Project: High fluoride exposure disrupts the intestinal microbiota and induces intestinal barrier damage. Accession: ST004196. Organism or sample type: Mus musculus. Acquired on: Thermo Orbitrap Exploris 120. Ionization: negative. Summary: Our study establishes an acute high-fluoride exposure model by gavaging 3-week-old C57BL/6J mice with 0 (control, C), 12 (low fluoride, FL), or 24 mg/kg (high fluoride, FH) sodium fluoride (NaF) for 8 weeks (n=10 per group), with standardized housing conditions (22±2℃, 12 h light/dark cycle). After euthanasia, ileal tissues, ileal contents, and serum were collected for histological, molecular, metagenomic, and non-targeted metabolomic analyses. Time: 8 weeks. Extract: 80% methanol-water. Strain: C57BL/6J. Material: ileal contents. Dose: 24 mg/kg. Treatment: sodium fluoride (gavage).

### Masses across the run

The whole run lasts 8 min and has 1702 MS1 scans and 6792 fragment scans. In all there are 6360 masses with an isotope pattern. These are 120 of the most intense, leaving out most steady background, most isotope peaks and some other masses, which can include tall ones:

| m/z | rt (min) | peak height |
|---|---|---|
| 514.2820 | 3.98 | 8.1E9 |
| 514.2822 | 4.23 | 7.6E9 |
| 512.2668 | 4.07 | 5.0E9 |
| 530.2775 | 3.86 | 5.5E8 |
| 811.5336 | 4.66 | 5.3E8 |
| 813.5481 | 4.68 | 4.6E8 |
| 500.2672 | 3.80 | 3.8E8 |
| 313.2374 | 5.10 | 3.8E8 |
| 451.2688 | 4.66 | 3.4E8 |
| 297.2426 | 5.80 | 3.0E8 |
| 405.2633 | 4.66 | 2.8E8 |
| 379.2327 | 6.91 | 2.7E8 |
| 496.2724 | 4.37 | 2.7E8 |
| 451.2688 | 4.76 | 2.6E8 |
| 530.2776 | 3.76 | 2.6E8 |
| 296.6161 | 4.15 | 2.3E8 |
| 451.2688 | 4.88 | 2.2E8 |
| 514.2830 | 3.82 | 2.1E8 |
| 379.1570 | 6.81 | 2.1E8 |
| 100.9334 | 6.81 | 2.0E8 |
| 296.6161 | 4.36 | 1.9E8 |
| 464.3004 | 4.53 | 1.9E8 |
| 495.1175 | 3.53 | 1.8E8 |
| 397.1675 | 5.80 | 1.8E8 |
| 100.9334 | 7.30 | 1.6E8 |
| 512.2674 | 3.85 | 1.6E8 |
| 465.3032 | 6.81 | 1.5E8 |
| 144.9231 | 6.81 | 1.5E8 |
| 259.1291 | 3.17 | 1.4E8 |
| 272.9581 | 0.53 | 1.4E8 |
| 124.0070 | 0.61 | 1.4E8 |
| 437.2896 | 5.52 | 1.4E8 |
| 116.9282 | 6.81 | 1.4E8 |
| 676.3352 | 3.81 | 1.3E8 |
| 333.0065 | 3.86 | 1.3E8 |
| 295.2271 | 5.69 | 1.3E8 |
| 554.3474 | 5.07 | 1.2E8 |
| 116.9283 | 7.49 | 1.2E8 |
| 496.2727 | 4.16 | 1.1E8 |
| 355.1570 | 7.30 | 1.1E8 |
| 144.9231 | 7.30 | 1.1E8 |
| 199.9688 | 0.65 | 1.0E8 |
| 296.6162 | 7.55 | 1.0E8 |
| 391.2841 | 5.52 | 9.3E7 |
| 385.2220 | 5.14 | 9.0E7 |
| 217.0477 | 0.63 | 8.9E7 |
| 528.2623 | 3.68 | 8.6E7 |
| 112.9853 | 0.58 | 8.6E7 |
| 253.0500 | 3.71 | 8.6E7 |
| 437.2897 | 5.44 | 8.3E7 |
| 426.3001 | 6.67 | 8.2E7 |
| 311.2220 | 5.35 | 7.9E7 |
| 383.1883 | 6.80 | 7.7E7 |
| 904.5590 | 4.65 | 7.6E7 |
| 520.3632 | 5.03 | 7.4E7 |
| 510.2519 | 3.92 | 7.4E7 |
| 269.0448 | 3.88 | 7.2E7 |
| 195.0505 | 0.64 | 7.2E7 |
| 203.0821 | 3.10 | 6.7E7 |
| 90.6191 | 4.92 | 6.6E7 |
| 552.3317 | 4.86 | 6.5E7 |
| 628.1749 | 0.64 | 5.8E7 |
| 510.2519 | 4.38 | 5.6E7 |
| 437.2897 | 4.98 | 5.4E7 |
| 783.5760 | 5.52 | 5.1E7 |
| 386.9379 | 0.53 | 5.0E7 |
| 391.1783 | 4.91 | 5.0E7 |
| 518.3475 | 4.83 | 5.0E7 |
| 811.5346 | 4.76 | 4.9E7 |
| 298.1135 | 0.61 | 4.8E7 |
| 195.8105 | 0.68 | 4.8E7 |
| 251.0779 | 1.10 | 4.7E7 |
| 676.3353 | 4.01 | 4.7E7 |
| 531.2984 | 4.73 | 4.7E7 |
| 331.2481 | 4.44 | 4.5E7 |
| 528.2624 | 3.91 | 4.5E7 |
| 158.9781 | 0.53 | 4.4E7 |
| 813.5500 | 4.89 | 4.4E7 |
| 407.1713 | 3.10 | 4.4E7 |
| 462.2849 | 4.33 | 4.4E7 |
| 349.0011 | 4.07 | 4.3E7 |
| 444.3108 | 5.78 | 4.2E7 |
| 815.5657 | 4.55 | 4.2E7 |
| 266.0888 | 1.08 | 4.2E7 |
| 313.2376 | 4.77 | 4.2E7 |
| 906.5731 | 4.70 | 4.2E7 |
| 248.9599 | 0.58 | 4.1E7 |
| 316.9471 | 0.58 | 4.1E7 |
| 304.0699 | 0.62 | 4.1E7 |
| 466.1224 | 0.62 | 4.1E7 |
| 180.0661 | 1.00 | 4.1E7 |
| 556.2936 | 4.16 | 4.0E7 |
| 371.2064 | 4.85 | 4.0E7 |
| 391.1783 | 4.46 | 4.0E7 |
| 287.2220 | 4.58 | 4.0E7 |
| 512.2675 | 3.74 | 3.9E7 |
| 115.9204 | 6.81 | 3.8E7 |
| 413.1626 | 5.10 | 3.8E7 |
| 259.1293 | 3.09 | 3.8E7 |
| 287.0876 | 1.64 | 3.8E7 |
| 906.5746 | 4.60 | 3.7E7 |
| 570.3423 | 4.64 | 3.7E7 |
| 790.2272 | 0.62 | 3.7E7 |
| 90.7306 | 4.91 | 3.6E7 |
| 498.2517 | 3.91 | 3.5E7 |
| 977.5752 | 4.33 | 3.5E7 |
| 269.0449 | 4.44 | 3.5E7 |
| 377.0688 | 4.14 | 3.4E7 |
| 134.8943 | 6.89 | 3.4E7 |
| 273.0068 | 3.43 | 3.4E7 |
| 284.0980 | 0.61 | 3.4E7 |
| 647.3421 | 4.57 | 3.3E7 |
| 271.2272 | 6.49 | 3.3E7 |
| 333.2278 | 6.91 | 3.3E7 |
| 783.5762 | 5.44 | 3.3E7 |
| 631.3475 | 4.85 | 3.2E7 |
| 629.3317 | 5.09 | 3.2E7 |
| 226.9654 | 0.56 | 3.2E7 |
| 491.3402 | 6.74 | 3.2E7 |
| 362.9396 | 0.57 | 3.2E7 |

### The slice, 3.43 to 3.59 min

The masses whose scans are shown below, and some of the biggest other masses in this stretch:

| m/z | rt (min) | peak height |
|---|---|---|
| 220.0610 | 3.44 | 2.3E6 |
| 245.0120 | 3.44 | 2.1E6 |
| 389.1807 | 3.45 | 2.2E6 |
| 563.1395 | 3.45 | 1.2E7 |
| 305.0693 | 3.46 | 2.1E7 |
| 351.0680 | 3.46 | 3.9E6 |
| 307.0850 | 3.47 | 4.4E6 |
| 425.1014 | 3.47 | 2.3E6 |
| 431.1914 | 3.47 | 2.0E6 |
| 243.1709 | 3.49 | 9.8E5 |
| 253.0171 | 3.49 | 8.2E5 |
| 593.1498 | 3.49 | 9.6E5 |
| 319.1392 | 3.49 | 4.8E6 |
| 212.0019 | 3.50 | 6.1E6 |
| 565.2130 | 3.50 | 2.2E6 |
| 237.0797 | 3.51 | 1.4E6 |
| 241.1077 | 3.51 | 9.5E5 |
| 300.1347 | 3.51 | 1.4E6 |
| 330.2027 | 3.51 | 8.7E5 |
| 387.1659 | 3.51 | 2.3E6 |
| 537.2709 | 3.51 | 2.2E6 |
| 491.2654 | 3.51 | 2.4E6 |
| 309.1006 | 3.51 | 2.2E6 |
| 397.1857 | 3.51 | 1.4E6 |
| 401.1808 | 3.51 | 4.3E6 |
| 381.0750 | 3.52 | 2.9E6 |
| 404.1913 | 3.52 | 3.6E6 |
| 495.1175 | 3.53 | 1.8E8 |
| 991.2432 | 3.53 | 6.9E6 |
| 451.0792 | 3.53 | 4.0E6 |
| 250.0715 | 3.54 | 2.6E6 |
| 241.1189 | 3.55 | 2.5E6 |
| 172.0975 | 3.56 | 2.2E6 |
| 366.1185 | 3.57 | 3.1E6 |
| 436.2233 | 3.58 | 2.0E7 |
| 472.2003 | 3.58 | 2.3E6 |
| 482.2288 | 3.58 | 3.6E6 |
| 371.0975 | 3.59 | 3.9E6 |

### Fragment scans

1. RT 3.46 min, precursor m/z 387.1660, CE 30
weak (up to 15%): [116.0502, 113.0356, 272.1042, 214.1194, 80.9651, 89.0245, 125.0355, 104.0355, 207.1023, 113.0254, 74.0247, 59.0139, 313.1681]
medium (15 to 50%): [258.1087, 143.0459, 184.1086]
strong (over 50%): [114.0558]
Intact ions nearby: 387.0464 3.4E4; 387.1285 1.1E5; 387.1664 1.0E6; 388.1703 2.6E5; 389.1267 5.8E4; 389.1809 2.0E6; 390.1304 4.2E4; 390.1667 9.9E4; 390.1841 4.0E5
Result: [M-H]- of C19H24N4O5; a weak lead is NC(CO)C(=O)NC(Cc1c[nH]c2ccccc12)C(=O)N1CCCC1C(=O)O or something close to it. Likely class: Carboxylic acids and derivatives.
Assigned peaks:
  m/z 113.0356 C4H5N2O2-
  m/z 114.0558 C5H8NO2-
  m/z 116.0502 C8H6N-
  m/z 143.0459 C5H7N2O3-
  m/z 184.1086 C8H14N3O2-
  m/z 214.1194 C9H16N3O3-
  m/z 258.1087 C10H16N3O5-
  m/z 272.1042 C14H14N3O3-

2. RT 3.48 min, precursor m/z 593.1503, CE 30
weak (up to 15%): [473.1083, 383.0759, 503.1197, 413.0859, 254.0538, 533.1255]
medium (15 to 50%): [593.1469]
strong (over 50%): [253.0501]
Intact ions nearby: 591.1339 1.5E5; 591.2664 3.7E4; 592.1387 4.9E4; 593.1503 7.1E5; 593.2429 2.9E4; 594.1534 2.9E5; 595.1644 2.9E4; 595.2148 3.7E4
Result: [M-H]- of C27H30O15; a weak lead is O=c1c(-c2ccc(O)cc2)coc2c(C3OC(CO)C(O)C(O)C3O)c(O)c(C3OC(CO)C(O)C(O)C3O)c(O)c12 or something close to it.
Structure candidates for C27H30O15 [M-H]-, most likely first:
  O=c1c(-c2ccc(O)cc2)coc2c(C3OC(CO)C(O)C(O)C3O)c(O)c(C3OC(CO)C(O)C(O)C3O)c(O)c12, p=0.13
  Vicenin 2, O=c1cc(-c2ccc(O)cc2)oc2c(C3OC(CO)C(O)C(O)C3O)c(O)c(C3OC(CO)C(O)C(O)C3O)c(O)c12, p=0.08
  not listed, p=0.79
Assigned peaks:
  m/z 253.0501 C15H9O4-
  m/z 383.0759 C20H15O8-
  m/z 413.0859 C21H17O9-
  m/z 473.1083 C23H21O11-
  m/z 503.1197 C24H23O12-
  m/z 593.1469 C27H29O15- precursor

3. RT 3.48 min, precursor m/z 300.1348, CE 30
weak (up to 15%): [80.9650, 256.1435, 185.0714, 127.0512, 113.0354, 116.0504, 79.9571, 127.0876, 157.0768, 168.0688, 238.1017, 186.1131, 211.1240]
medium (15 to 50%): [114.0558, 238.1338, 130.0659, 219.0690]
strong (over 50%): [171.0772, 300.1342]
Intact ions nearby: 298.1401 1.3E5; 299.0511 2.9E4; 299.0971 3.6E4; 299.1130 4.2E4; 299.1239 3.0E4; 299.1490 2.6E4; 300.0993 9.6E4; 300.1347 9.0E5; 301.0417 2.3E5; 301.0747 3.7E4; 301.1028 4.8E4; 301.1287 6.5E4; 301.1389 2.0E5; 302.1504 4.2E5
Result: [M-H]- of C16H19N3O3; probably trp-pro, NC(Cc1c[nH]c2ccccc12)C(=O)N1CCCC1C(=O)O or a near isomer. Likely class: Carboxylic acids and derivatives.
Assigned peaks:
  m/z 113.0354 C4H5N2O2-
  m/z 114.0558 C5H8NO2-
  m/z 116.0504 C8H6N-
  m/z 127.0512 C5H7N2O2-
  m/z 127.0876 C6H11N2O-
  m/z 130.0659 C9H8N-
  m/z 171.0772 C7H11N2O3-
  m/z 185.0714 C11H9N2O-
  m/z 219.0690 C15H9NO-•
  m/z 238.1338 C15H16N3-
  m/z 300.1342 C16H18N3O3- precursor

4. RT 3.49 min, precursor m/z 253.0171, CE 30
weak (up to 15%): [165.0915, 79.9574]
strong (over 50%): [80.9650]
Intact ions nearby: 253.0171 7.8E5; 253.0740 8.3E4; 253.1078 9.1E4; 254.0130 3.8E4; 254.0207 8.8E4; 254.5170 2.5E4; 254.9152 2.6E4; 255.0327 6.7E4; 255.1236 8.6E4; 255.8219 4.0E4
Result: [M-H]- of C11H10O5S; best candidate, uncertain: menadione sulfonic acid, CC1(S(=O)(=O)O)CC(=O)c2ccccc2C1=O. Likely class: Naphthalenes.
Structure candidates for C11H10O5S [M-H]-, most likely first:
  menadione sulfonic acid, CC1(S(=O)(=O)O)CC(=O)c2ccccc2C1=O, p=0.69
  not listed, p=0.31
Assigned peaks:
  m/z 80.9650 HO3S-

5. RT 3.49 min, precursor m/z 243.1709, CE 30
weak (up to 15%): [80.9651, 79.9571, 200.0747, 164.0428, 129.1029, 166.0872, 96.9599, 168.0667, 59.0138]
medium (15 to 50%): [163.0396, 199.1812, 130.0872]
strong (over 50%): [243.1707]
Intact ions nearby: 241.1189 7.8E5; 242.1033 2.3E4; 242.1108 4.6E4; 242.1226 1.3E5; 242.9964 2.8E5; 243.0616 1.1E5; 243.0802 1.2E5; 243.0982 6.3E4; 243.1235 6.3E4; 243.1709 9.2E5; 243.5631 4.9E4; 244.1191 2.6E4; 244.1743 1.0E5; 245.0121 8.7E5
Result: Ion C12H23N2O3-, likely [M-H]- of C12H24N2O3; structure open.

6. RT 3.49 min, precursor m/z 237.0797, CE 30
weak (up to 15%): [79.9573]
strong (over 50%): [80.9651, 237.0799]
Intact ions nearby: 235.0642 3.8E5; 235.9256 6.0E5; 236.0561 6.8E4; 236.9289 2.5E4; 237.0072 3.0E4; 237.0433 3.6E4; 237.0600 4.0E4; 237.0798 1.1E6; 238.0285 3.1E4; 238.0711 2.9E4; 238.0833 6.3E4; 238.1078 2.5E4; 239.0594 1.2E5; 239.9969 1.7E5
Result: Ion C9H17O5S-, likely [M-H]- of C9H18O5S; structure open.
Structure candidates for C9H18O5S [M-H]-, most likely first:
  CCCCCCOC(=O)CCS(=O)(=O)O (in silico), p=0.05
  1-hydroxy-3-oxononane-1-sulfonic acid, CCCCCCC(=O)CC(O)S(=O)(=O)O, p=0.04
  CCCCCCC(CC(=O)O)S(=O)(=O)O (in silico), p=0.03
  not listed, p=0.88
Assigned peaks:
  m/z 80.9651 HO3S-
  m/z 237.0799 C9H17O5S- precursor

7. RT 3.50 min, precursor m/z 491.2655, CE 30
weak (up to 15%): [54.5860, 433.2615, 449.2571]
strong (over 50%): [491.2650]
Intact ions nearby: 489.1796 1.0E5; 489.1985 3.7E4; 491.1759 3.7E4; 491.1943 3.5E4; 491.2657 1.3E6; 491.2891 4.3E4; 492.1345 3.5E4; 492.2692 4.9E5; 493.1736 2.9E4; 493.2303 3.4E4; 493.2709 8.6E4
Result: Best ion formula, uncertain: C28H35N4O4-. Another ion of the same compound would help confirm this.

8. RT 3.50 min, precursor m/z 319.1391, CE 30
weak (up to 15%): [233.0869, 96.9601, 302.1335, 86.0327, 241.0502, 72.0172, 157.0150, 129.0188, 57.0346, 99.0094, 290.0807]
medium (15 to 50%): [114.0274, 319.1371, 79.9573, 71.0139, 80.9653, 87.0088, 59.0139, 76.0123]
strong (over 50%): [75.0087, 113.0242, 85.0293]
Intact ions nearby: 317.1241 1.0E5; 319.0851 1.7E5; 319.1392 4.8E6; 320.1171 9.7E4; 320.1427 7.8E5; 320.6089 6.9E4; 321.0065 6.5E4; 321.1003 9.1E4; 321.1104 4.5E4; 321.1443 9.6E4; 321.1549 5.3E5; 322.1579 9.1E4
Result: Ion C14H23O8-, likely [M-H]- of C14H24O8; structure open.
Assigned peaks:
  m/z 57.0346 C3H5O-
  m/z 59.0139 C2H3O2-
  m/z 71.0139 C3H3O2-
  m/z 75.0087 C2H3O3-
  m/z 85.0293 C4H5O2-
  m/z 87.0088 C3H3O3-
  m/z 99.0094 C4H3O3-
  m/z 113.0242 C5H5O3-
  m/z 129.0188 C5H5O4-
  m/z 319.1371 C14H23O8- precursor

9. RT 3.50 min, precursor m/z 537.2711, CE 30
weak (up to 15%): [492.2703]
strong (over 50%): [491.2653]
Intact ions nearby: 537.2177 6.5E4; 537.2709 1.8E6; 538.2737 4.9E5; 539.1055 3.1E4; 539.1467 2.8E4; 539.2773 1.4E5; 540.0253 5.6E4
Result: Best ion formula, uncertain: C29H37N4O6-. This scan alone may not settle the call.
Assigned peaks:
  m/z 491.2653 C28H35N4O4-

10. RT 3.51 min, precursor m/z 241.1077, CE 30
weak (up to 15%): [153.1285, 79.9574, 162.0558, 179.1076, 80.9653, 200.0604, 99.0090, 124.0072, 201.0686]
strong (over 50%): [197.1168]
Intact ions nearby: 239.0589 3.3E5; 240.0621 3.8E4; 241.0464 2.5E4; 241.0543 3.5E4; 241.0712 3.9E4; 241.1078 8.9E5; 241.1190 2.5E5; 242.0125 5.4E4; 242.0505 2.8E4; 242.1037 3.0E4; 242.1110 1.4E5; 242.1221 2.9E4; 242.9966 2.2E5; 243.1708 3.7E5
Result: Best ion formula, uncertain: C12H17O5-. The call may need more than this one scan.

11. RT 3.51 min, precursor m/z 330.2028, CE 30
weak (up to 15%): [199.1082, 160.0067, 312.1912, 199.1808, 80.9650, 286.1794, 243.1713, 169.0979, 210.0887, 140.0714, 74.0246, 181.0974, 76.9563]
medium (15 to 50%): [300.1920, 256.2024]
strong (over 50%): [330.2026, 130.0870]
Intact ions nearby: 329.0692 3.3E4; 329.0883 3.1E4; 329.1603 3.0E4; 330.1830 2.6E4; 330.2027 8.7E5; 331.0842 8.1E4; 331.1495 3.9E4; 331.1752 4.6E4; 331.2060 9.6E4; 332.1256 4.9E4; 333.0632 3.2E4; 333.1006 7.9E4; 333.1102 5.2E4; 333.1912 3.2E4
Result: Ion C15H28N3O5-, likely [M-H]- of C15H29N3O5; structure open. Likely class: Carboxylic acids and derivatives.
Structure candidates for C15H29N3O5 [M-H]-, most likely first:
  Ser-Leu-Leu, CC(C)CC(NC(=O)C(CC(C)C)NC(=O)C(N)CO)C(=O)O, p=0.06
  Ser-Ile-Leu, CCC(C)C(NC(=O)C(N)CO)C(=O)NC(CC(C)C)C(=O)O, p=0.05
  Ser-Ile-Ile, CCC(C)C(NC(=O)C(NC(=O)C(N)CO)C(C)CC)C(=O)O, p=0.04
  Ser-Leu-Ile, CCC(C)C(NC(=O)C(CC(C)C)NC(=O)C(N)CO)C(=O)O, p=0.04
  not listed, p=0.81
Assigned peaks:
  m/z 130.0870 C6H12NO2-
  m/z 199.1082 C9H15N2O3-
  m/z 199.1808 C11H23N2O-
  m/z 243.1713 C12H23N2O3-
  m/z 256.2024 C13H26N3O2-
  m/z 300.1920 C14H26N3O4-
  m/z 312.1912 C15H26N3O4-
  m/z 330.2026 C15H28N3O5- precursor

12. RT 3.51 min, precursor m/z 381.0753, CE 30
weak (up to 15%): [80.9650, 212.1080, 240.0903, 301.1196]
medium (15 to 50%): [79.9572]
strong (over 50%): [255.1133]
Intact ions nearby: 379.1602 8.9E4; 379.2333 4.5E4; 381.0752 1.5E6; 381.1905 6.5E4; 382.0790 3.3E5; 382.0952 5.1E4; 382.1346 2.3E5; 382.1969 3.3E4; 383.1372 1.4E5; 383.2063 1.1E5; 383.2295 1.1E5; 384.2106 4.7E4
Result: Formula candidates: C16H17N2O7S- 0.86. The first would be C16H18N2O7S as [M-H]-. If C16H17N2O7S-: fragments: 255.1133 C15H15N2O2-, 212.1080 C14H14NO-, 80.9650 HO3S-.

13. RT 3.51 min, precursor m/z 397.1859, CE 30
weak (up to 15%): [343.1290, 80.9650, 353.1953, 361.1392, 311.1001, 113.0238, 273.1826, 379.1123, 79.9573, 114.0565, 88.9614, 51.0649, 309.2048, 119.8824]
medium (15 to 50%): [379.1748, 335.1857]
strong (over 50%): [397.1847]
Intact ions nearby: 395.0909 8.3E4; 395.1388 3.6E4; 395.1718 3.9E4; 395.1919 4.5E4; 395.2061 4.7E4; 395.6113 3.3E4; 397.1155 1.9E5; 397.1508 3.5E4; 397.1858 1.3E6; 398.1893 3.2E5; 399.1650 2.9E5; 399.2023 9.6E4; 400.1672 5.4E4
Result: Best ion formula, uncertain: C20H29O8-. Another ion of the same compound would help confirm this.
Assigned peaks:
  m/z 113.0238 C5H5O3-
  m/z 335.1857 C19H27O5-
  m/z 353.1953 C19H29O6-
  m/z 379.1748 C20H27O7-
  m/z 397.1847 C20H29O8- precursor

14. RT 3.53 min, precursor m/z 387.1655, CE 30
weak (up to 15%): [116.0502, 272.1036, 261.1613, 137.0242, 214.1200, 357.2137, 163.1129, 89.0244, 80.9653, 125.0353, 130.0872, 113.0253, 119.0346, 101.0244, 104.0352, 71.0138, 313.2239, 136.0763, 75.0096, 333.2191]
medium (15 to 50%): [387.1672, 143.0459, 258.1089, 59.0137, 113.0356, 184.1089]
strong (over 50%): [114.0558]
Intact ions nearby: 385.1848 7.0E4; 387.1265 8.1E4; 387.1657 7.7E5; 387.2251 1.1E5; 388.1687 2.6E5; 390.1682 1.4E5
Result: [M-H]- of C19H24N4O5; a weak lead is NC(CO)C(=O)NC(Cc1c[nH]c2ccccc12)C(=O)N1CCCC1C(=O)O or something close to it. Likely class: Carboxylic acids and derivatives.
Assigned peaks:
  m/z 59.0137 C2H3O2-
  m/z 89.0244 C3H5O3-
  m/z 101.0244 C4H5O3-
  m/z 113.0356 C4H5N2O2-
  m/z 114.0558 C5H8NO2-
  m/z 116.0502 C8H6N-
  m/z 119.0346 C4H7O4-
  m/z 125.0353 C5H5N2O2-
  m/z 130.0872 C6H12NO2-
  m/z 137.0242 C7H5O3-
  m/z 143.0459 C5H7N2O3-
  m/z 163.1129 C11H15O-
  m/z 184.1089 C8H14N3O2-
  m/z 214.1200 C9H16N3O3-
  m/z 258.1089 C10H16N3O5-
  m/z 261.1613 C15H21N2O2-
  m/z 272.1036 C14H14N3O3-
  m/z 387.1672 C19H23N4O5- precursor

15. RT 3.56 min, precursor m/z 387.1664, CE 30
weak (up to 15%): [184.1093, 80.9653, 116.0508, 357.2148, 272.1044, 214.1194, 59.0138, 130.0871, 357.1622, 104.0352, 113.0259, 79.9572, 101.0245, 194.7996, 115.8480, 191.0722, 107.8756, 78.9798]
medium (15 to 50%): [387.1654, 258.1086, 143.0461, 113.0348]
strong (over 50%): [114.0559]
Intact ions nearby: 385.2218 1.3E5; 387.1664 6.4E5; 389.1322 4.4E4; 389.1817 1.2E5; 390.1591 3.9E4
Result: [M-H]- of C19H24N4O5; a weak lead is NC(CO)C(=O)NC(Cc1c[nH]c2ccccc12)C(=O)N1CCCC1C(=O)O or something close to it.
Assigned peaks:
  m/z 59.0138 C2H3O2-
  m/z 104.0352 C3H6NO3-
  m/z 113.0348 C4H5N2O2-
  m/z 114.0559 C5H8NO2-
  m/z 116.0508 C8H6N-
  m/z 130.0871 C6H12NO2-
  m/z 143.0461 C5H7N2O3-
  m/z 184.1093 C8H14N3O2-
  m/z 214.1194 C9H16N3O3-
  m/z 258.1086 C10H16N3O5-
  m/z 387.1654 C19H23N4O5- precursor

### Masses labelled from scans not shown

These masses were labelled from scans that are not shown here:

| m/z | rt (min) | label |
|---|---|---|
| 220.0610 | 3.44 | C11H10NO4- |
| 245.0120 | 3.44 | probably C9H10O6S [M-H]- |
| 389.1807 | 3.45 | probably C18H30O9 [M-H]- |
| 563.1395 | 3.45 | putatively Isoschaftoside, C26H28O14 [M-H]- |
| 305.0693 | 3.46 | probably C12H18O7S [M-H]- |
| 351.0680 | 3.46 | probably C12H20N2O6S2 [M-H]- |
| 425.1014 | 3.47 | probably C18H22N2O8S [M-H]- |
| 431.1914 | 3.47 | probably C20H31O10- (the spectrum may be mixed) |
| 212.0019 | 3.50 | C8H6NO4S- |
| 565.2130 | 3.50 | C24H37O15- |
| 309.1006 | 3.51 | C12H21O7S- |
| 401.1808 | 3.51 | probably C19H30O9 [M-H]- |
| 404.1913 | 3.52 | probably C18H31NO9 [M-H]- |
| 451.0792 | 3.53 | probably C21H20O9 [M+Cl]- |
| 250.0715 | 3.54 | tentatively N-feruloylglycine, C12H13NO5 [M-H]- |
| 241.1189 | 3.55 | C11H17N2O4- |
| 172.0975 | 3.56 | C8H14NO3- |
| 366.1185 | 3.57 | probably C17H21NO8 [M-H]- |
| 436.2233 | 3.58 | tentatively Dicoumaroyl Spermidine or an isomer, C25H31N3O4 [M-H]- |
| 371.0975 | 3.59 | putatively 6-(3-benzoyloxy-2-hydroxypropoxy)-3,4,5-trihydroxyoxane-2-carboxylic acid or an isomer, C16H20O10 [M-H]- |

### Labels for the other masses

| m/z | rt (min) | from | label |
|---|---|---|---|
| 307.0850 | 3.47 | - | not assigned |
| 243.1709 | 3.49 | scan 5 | probably C12H24N2O3 [M-H]- |
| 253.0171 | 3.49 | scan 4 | tentatively menadione sulfonic acid, C11H10O5S [M-H]- |
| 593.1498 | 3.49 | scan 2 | tentatively O=c1c(-c2ccc(O)cc2)coc2c(C3OC(CO)C(O)C(O)C3O)c(O)c(C3OC(CO)C(O)C(O)C3O)c(O)c12 or an isomer, C27H30O15 [M-H]- |
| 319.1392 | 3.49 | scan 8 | probably C14H24O8 [M-H]- |
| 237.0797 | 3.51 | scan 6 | probably C9H18O5S [M-H]- |
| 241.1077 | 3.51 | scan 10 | tentatively C12H17O5- |
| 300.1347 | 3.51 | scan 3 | likely trp-pro or an isomer, C16H19N3O3 [M-H]- |
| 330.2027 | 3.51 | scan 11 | probably C15H29N3O5 [M-H]- |
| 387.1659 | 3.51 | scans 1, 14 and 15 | tentatively NC(CO)C(=O)NC(Cc1c[nH]c2ccccc12)C(=O)N1CCCC1C(=O)O or an isomer, C19H24N4O5 [M-H]- |
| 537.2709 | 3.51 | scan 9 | tentatively C29H37N4O6- |
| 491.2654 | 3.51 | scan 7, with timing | C28H35N4O4-, probably an in-source fragment of the molecule that gives 537.2709 (tentatively C29H37N4O6-) |
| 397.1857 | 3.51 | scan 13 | tentatively C20H29O8- |
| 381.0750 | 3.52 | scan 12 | not assigned |
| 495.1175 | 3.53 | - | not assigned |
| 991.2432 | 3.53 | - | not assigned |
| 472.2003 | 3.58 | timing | probably [M+Cl]- of the molecule that gives 436.2233 (tentatively Dicoumaroyl Spermidine or an isomer) |
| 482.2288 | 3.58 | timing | probably [M+HCOO]- of the molecule that gives 436.2233 (tentatively Dicoumaroyl Spermidine or an isomer) |

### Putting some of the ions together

- At 3.58 min, 3 masses probably come from one molecule, tentatively Dicoumaroyl Spermidine or an isomer (C25H31N3O4): 436.2233 [M-H]-, 482.2288 [M+HCOO]- and 472.2003 [M+Cl]-.